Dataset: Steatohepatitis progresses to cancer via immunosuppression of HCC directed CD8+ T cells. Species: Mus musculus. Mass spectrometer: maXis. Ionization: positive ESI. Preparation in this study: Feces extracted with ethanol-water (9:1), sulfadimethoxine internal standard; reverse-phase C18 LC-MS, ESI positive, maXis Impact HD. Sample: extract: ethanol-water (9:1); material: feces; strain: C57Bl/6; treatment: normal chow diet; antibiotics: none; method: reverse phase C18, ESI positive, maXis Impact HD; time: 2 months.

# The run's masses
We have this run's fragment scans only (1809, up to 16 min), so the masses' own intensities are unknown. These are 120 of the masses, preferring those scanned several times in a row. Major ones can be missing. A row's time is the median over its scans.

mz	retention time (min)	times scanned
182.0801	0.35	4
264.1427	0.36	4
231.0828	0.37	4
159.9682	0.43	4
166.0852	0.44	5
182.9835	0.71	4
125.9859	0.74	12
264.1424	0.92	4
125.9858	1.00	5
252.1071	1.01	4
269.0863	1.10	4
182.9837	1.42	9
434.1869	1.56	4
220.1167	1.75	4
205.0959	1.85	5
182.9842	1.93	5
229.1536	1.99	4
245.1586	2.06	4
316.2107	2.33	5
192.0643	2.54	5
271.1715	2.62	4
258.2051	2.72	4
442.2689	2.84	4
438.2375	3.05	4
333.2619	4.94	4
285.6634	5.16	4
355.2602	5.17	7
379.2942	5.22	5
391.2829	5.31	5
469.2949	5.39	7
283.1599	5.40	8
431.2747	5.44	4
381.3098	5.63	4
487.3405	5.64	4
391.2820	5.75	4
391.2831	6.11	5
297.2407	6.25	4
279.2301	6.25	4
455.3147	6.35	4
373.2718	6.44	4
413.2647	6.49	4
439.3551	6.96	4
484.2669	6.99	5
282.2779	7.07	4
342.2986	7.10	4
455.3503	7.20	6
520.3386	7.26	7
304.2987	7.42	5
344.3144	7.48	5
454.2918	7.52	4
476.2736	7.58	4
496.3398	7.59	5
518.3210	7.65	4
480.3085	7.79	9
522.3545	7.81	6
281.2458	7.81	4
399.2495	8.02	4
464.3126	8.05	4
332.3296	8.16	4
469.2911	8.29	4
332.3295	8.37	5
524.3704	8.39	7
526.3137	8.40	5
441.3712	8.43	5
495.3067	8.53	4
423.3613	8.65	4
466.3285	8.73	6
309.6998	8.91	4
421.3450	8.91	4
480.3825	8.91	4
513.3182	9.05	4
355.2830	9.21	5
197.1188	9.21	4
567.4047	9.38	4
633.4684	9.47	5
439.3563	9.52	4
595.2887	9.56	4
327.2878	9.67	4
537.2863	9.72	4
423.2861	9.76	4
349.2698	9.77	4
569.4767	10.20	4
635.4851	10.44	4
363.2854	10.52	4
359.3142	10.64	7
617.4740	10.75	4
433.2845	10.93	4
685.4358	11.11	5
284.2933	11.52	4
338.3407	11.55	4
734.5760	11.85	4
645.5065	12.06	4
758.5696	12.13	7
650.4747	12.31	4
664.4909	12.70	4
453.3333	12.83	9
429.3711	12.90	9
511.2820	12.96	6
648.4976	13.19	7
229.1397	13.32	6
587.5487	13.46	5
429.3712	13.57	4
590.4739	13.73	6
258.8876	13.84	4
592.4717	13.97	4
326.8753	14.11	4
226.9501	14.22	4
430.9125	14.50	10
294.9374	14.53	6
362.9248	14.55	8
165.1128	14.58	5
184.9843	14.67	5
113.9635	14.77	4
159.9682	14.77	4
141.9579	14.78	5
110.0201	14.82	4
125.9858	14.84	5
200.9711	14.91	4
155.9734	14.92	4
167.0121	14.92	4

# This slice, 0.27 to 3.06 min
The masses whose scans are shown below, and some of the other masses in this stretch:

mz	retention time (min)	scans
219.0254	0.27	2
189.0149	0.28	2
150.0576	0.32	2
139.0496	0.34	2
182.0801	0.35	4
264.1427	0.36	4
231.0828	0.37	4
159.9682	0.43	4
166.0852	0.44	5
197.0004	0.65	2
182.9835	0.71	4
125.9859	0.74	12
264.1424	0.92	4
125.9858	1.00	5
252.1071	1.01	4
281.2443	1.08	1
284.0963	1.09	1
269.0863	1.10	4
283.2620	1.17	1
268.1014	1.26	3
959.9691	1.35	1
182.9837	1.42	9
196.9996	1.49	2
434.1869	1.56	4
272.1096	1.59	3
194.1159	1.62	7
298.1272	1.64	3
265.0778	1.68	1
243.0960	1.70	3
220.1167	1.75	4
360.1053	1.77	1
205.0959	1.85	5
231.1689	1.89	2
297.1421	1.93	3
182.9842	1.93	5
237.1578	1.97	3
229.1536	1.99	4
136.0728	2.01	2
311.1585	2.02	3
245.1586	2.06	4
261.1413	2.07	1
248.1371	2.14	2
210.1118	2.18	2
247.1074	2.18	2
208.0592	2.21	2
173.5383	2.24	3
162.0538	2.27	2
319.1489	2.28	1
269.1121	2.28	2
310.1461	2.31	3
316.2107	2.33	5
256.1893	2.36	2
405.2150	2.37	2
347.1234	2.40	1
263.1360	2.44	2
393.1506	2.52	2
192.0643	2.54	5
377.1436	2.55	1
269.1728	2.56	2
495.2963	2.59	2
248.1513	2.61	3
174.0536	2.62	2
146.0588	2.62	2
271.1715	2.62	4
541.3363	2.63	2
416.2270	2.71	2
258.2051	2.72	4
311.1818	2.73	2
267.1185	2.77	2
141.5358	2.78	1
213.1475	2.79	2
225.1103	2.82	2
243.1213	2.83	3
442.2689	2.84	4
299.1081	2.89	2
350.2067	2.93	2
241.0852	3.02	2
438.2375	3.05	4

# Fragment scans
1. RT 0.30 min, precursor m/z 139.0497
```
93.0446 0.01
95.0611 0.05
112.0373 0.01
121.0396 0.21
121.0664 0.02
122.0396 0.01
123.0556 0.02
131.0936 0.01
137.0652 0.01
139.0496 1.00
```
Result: Ion C6H7N2O2+, likely [M+H]+ of C6H6N2O2; structure open. (p = 0.76).
Annotated peaks: m/z 139.0496 C6H7N2O2+ (precursor); m/z 121.0396 C6H5N2O+ (loss of H2O); m/z 95.0611 C5H7N2+ (loss of CO2); m/z 93.0446 C5H5N2+ (loss of CH2O2)
Possible structures for C6H6N2O2 [M+H]+ (probability): 17% 2-aminonicotinic acid, Nc1ncccc1C(=O)O; 10% Urocanic acid, O=C(O)C=Cc1cnc[nH]1; 9% 4-aminonicotinic acid, Nc1ccncc1C(=O)O; 64% none of these

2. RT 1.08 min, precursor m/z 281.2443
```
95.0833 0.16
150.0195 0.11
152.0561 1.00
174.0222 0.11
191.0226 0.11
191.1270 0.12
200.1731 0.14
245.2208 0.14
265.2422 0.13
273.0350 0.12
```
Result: Ion formula C18H33O2+; adduct and structure open. This scan alone may not settle the call. Much of the strong signal is not assigned to this ion.

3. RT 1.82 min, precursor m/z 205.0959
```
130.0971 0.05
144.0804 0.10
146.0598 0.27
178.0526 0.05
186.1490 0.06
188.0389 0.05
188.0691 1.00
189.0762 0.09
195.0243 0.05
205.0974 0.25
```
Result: Likely Tryptophan, NC(Cc1c[nH]c2ccccc12)C(=O)O (C11H12N2O2, [M+H]+). (p = 0.87). Likely class: Indoles and derivatives. This scan alone may not settle the call.
Annotated peaks: m/z 205.0974 C11H13N2O2+ (precursor); m/z 188.0691 C11H10NO2+ (loss of NH3); m/z 146.0598 C9H8NO+ (loss of C2H5NO); m/z 144.0804 C10H10N+ (loss of CH3NO2)
Possible structures for C11H12N2O2 [M+H]+ (probability): 87% Tryptophan, NC(Cc1c[nH]c2ccccc12)C(=O)O; 13% none of these

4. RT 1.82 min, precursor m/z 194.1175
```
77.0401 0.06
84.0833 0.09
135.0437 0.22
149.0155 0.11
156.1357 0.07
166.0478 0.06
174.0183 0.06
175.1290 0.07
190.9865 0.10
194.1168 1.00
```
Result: Best ion formula, uncertain: C11H16NO2+.

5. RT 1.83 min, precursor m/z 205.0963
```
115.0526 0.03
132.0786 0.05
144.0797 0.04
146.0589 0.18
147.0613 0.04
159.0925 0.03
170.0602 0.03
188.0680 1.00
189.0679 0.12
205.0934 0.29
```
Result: Ion formula C11H13N2O2+; adduct and structure open.

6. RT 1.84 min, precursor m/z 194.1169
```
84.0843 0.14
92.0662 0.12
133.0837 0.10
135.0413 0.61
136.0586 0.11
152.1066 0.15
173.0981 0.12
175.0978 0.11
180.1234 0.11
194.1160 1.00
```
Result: Best ion formula, uncertain: C11H16NO2+. This scan alone may not settle the call.

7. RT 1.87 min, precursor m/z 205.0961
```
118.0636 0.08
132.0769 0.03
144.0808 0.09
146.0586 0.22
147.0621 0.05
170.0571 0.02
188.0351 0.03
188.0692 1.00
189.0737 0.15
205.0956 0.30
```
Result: Likely Tryptophan, NC(Cc1c[nH]c2ccccc12)C(=O)O (C11H12N2O2, [M+H]+). (p = 0.84). Likely class: Indoles and derivatives.
Annotated peaks: m/z 205.0956 C11H13N2O2+ (precursor); m/z 188.0692 C11H10NO2+ (loss of NH3); m/z 146.0586 C9H8NO+ (loss of C2H5NO); m/z 144.0808 C10H10N+ (loss of CH3NO2); m/z 118.0636 C8H8N+ (*c1c[nH]c2ccccc12)
Possible structures for C11H12N2O2 [M+H]+ (probability): 84% Tryptophan, NC(Cc1c[nH]c2ccccc12)C(=O)O; 16% none of these

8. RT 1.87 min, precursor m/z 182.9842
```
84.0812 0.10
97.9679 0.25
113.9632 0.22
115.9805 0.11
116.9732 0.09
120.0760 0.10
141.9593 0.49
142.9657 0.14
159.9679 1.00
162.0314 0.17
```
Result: Likely inorganic or metal-containing ion. (p = 0.80)

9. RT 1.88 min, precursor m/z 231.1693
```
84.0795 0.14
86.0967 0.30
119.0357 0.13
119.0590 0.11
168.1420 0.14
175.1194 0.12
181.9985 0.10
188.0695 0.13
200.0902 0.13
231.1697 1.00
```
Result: Ion formula C11H23N2O3+; adduct and structure open. This scan alone may not settle the call.

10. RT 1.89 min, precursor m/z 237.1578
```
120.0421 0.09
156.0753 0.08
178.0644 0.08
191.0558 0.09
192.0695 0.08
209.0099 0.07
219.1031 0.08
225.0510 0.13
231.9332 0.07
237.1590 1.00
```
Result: Ion formula C13H21N2O2+; adduct and structure open. This scan alone may not settle the call.

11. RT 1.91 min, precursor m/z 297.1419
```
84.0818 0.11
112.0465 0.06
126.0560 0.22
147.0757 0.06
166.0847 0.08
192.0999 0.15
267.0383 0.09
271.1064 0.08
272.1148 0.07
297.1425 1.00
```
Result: Best ion formula, uncertain: C14H21N2O5+. This scan alone may not settle the call.

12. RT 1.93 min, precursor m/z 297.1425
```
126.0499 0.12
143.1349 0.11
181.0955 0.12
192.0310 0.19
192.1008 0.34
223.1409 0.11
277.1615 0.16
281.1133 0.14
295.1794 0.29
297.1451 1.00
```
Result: Best ion formula, uncertain: C14H21N2O5+. This scan alone may not settle the call.

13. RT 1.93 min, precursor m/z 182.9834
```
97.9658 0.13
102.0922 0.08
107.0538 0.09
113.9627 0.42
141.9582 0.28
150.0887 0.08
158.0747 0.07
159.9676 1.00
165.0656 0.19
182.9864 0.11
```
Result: Likely inorganic or metal-containing ion. (p = 0.80)

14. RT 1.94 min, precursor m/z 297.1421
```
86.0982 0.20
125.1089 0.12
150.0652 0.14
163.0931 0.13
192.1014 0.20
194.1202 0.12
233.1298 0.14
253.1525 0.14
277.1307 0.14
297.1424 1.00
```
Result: Best ion formula, uncertain: C12H22N2NaO5+. Another ion of the same compound would help confirm this.

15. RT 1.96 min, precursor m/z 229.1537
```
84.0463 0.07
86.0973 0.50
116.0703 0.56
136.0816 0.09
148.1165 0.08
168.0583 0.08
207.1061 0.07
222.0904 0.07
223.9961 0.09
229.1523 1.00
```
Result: Ion C11H21N2O3+, likely [M+H]+ of C11H20N2O3; structure open. (p = 0.93). Likely class: Carboxylic acids and derivatives. This scan alone may not settle the call.
Annotated peaks: m/z 229.1523 C11H21N2O3+ (precursor); m/z 116.0703 C5H10NO2+; m/z 86.0973 C5H12N+
Possible structures for C11H20N2O3 [M+H]+ (probability): 26% H-Ile-Pro-OH, CCC(C)C(N)C(=O)N1CCCC1C(=O)O; 15% Leucylproline, CC(C)CC(N)C(=O)N1CCCC1C(=O)O; 59% none of these

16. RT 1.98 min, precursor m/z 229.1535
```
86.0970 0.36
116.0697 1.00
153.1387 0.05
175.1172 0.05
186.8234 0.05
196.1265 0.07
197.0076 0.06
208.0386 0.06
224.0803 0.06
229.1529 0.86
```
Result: Ion C11H21N2O3+, likely [M+H]+ of C11H20N2O3; structure open. (p = 0.83). Likely class: Carboxylic acids and derivatives.
Annotated peaks: m/z 229.1529 C11H21N2O3+ (precursor); m/z 153.1387 C9H17N2+ (loss of C2H4O3); m/z 116.0697 C5H10NO2+; m/z 86.0970 C5H12N+
Possible structures for C11H20N2O3 [M+H]+ (probability): 14% H-Ile-Pro-OH, CCC(C)C(N)C(=O)N1CCCC1C(=O)O; 3% Leucylproline, CC(C)CC(N)C(=O)N1CCCC1C(=O)O; 83% none of these

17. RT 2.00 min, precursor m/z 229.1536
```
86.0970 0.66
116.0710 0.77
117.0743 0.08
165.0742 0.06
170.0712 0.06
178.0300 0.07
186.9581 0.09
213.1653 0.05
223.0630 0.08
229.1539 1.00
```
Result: Ion C11H21N2O3+, likely [M+H]+ of C11H20N2O3; structure open. (p = 0.82). Likely class: Carboxylic acids and derivatives.
Annotated peaks: m/z 229.1539 C11H21N2O3+ (precursor); m/z 116.0710 C5H10NO2+; m/z 86.0970 C5H12N+
Possible structures for C11H20N2O3 [M+H]+ (probability): 12% H-Ile-Pro-OH, CCC(C)C(N)C(=O)N1CCCC1C(=O)O; 9% Leucylproline, CC(C)CC(N)C(=O)N1CCCC1C(=O)O; 79% none of these

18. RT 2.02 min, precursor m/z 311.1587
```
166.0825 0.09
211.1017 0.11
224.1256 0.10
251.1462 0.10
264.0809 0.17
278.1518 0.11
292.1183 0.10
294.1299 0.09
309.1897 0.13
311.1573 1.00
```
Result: Best ion formula, uncertain: C15H23N2O5+. This scan alone may not settle the call.

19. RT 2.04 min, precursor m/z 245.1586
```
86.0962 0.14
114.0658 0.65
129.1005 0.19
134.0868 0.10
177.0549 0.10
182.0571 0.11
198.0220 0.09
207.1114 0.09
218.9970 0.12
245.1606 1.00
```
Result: Best ion formula, uncertain: C10H21N4O3+. This scan alone may not settle the call.

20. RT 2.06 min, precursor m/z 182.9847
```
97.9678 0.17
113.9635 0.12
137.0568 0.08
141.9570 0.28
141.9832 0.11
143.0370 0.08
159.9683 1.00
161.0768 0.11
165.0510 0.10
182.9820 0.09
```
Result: Likely inorganic or metal-containing ion. (p = 0.80)

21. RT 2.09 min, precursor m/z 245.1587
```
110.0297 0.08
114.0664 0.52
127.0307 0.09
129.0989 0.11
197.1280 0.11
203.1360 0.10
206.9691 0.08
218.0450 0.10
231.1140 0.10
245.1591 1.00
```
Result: Best ion formula, uncertain: C10H21N4O3+. This scan alone may not settle the call.

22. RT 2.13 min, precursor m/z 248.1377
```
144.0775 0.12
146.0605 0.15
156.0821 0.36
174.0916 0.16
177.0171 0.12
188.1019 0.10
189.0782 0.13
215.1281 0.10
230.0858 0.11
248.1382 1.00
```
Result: Best ion formula, uncertain: C13H18N3O2+. This scan alone may not settle the call.

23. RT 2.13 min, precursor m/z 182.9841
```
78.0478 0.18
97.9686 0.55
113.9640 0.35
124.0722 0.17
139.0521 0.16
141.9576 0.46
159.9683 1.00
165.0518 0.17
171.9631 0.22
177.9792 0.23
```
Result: Likely inorganic or metal-containing ion. This scan alone may not settle the call. (p = 0.78)

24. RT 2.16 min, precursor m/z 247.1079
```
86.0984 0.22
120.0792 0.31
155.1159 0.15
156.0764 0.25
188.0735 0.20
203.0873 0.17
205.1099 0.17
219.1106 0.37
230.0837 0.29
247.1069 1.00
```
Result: Best ion formula, uncertain: C13H15N2O3+.

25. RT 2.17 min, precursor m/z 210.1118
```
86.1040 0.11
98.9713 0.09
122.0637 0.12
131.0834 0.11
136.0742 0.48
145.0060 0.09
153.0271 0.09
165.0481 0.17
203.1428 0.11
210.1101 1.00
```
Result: Ion formula C11H16NO3+; adduct and structure open. This scan alone may not settle the call.

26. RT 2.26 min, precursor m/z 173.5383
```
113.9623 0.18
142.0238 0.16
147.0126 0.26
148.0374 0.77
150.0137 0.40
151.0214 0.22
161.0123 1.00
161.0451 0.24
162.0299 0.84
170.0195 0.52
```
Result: Unassigned.

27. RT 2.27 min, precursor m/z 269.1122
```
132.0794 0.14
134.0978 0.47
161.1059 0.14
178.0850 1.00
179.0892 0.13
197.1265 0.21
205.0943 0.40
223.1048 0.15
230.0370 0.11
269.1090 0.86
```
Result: Tentative formulas, best first: C12H17N2O5+, score 0.75. If right, neutral C12H16N2O5, [M+H]+. Assuming C12H17N2O5+: assigned product ions: 197.1265 C10H17N2O2+, 178.0850 C10H12NO2+, 161.1059 C10H13N2+, 134.0978 C9H12N+, 132.0794 C9H10N+. Precursor loses CH2O2 to 223.1048, CH2O2 + H2O to 205.0943.

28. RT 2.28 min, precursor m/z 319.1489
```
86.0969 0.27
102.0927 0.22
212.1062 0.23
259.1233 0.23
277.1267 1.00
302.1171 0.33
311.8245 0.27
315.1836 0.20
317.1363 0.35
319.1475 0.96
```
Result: Best ion formula, uncertain: C14H19N6O3+. This scan alone may not settle the call.

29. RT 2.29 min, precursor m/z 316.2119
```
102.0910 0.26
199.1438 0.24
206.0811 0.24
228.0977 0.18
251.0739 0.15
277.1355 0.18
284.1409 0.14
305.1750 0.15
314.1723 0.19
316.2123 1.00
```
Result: Ion formula C16H30NO5+; adduct and structure open. This scan alone may not settle the call. Much of the strong signal is not assigned to this ion.

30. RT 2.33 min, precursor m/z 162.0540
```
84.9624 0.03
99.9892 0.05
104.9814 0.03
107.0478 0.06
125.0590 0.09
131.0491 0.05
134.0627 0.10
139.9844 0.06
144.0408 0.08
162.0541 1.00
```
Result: Best ion formula, uncertain: C9H8NO2+.

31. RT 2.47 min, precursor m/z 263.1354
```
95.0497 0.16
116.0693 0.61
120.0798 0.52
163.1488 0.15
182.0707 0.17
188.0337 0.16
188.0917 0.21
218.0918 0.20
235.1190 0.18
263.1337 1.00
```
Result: Small ions: 116.0693 C5H10NO2+.

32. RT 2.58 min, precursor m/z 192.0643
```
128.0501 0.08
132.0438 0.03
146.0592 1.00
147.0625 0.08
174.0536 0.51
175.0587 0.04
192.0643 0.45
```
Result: Ion formula C10H10NO3+; adduct and structure open. (p = 1.00). Likely class: Indoles and derivatives.
Annotated peaks: m/z 192.0643 C10H10NO3+ (precursor); m/z 174.0536 C10H8NO2+ (loss of H2O); m/z 146.0592 C9H8NO+ (loss of CH2O2); m/z 128.0501 C9H6N+ (loss of CH2O2 + H2O)

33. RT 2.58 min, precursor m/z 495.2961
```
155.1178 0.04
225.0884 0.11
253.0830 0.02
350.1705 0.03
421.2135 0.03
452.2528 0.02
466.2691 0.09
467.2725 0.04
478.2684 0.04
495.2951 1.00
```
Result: Ion C28H39N4O4+, likely [M+H]+ of C28H38N4O4; structure open. (p = 0.96).
Annotated peaks: m/z 495.2951 C28H39N4O4+ (precursor); m/z 478.2684 C28H36N3O4+ (loss of NH3); m/z 466.2691 C27H36N3O4+ (loss of CH3N); m/z 452.2528 C26H34N3O4+ (loss of C2H5N); m/z 421.2135 C25H29N2O4+ (loss of C3H10N2); m/z 253.0830 C16H13O3+; m/z 155.1178 C8H15N2O+
Possible structures for C28H38N4O4 [M+H]+ (probability): 8% O=C1CC2NCCCNCCCCN(CCCN1)C(=O)CCc1ccc(O)c(c1)Oc1ccc2cc1 (in silico); 3% O=C1CC2NCCCNCCCCN(CCCN1)C(=O)C(Cc1ccc(O)cc1)c1cc2ccc1O (in silico); 89% none of these

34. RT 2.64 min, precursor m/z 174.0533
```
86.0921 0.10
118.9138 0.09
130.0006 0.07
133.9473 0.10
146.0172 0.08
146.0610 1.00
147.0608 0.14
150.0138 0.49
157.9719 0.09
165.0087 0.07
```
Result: Best ion formula, uncertain: C10H8NO2+. This scan alone may not settle the call. (p = 0.84).
Annotated peaks: m/z 146.0610 C9H8NO+ (loss of CO)
Possible structures (probability): 6% N-Phenylmaleimide, O=C1C=CC(=O)N1c1ccccc1 as [M+H]+; 4% (2-oxo-2,3-dihydro-1H-indol-3-yl)acetic acid, O=C(O)CC1C(O)=Nc2ccccc21 as [M+H-H2O]+; 90% none of these

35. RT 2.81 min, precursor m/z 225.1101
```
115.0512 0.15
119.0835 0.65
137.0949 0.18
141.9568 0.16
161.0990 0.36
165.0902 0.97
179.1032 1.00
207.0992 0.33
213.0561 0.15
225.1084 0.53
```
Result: Tentative formulas, best first: C10H18NaO4+, score 0.12. Precursor loses H2O to 207.0992, CH2O2 to 179.1032, C2H4O2 to 165.0902.

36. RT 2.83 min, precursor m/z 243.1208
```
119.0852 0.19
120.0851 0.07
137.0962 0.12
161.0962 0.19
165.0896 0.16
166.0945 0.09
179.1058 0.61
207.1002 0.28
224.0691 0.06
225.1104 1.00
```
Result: Ion C12H19O5+, likely [M+H]+ of C12H18O5; structure open. (p = 0.95).
Annotated peaks: m/z 225.1104 C12H17O4+ (loss of H2O); m/z 207.1002 C12H15O3+ (loss of 2 H2O); m/z 179.1058 C11H15O2+ (loss of CH2O2 + H2O); m/z 165.0896 C10H13O2+ (loss of C2H6O3); m/z 161.0962 C11H13O+; m/z 137.0962 C9H13O+; m/z 119.0852 C9H11+
Possible structures for C12H18O5 [M+H]+ (probability): 10% O=C(O)CCC12CCCCC1(O)OC(=O)CC2; 9% O=C(O)CCC1(CCC(=O)O)CCCCC1=O; 7% O=C(O)CCCCC1C(=O)CCC1CC(=O)O (in silico); 5% CC1CCC(CC(=O)O)C(CCC(=O)O)C1=O; 4% 3-[3-(2-carboxyethyl)-2-oxocyclohexyl]propanoic acid, O=C(O)CCC1CCCC(CCC(=O)O)C1=O; 65% none of these

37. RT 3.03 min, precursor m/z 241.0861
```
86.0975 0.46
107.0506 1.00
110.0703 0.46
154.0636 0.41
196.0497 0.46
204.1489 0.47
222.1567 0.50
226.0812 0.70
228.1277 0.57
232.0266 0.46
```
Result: Small ions: 86.0975 C5H12N+. Possible markers: 86.0975 (leucine or isoleucine immonium).

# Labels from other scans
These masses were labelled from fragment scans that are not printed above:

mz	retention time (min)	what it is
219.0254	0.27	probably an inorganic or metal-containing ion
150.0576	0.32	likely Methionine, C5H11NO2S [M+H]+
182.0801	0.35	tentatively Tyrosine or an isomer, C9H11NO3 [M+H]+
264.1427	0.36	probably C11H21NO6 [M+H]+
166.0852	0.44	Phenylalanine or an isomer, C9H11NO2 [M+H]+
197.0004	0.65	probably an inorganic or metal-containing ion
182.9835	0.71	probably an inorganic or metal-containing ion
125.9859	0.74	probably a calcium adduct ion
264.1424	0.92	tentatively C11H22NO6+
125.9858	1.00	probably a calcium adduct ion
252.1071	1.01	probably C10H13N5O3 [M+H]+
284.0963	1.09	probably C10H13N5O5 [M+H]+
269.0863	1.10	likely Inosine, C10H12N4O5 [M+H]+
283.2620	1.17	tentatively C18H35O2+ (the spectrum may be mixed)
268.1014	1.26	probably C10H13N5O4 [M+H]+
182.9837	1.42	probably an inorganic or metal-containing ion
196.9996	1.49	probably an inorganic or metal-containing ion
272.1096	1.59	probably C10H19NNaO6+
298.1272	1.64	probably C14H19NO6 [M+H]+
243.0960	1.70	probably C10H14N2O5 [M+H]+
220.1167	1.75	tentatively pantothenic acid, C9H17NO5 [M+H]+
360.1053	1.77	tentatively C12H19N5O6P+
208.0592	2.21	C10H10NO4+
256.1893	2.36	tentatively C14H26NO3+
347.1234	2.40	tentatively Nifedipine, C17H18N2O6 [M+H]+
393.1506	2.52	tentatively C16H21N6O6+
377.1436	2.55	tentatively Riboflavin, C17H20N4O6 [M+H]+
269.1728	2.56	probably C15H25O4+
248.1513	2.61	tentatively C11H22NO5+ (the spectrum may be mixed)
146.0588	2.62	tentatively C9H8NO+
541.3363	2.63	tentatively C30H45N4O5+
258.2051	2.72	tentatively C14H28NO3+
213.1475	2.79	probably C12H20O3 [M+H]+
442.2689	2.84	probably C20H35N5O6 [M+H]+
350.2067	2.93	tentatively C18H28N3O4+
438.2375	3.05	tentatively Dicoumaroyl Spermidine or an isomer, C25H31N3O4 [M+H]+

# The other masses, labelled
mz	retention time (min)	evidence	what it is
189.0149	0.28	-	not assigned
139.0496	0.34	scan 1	probably C6H6N2O2 [M+H]+
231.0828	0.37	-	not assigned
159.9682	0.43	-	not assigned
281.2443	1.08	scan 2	probably C18H33O2+ (the spectrum may be mixed)
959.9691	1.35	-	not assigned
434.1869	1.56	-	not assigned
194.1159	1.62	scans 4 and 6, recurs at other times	tentatively C11H16NO2+ (perhaps background, or a peak's tail)
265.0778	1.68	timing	probably [M+Na]+ of the molecule that gives 243.0960 (C10H14N2O5)
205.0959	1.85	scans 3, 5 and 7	likely Tryptophan, C11H12N2O2 [M+H]+
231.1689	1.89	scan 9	probably C11H23N2O3+
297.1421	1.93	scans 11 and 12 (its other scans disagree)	tentatively C14H21N2O5+
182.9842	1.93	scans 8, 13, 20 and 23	probably an inorganic or metal-containing ion
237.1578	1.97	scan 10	probably C13H21N2O2+
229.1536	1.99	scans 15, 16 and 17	probably C11H20N2O3 [M+H]+
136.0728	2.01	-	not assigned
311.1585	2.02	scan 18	tentatively C15H23N2O5+
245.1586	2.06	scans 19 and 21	tentatively C10H21N4O3+
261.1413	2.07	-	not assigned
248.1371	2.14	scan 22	tentatively C13H18N3O2+
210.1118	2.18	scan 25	probably C11H16NO3+
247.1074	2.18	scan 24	tentatively C13H15N2O3+
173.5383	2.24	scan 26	not assigned
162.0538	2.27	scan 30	tentatively C9H8NO2+
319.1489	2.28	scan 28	tentatively C14H19N6O3+
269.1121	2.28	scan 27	not assigned
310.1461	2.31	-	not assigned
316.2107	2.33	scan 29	probably C16H30NO5+ (the spectrum may be mixed)
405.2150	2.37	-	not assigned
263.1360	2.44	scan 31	not assigned
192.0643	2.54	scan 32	C10H10NO3+
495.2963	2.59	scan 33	probably C28H38N4O4 [M+H]+
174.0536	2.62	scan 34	tentatively C10H8NO2+
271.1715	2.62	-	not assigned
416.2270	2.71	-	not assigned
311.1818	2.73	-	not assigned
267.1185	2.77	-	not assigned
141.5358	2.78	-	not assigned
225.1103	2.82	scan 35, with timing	probably [M+H-H2O]+ of the molecule that gives 243.1213 (C12H18O5)
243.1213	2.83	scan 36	probably C12H18O5 [M+H]+
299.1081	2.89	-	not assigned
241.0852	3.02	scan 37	not assigned

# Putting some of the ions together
- At 1.70 min, 2 masses probably come from one molecule, C10H14N2O5: 243.0960 [M+H]+ and 265.0778 [M+Na]+.
- At 2.83 min, 2 masses probably come from one molecule, C12H18O5: 243.1213 [M+H]+ and 225.1103 [M+H-H2O]+.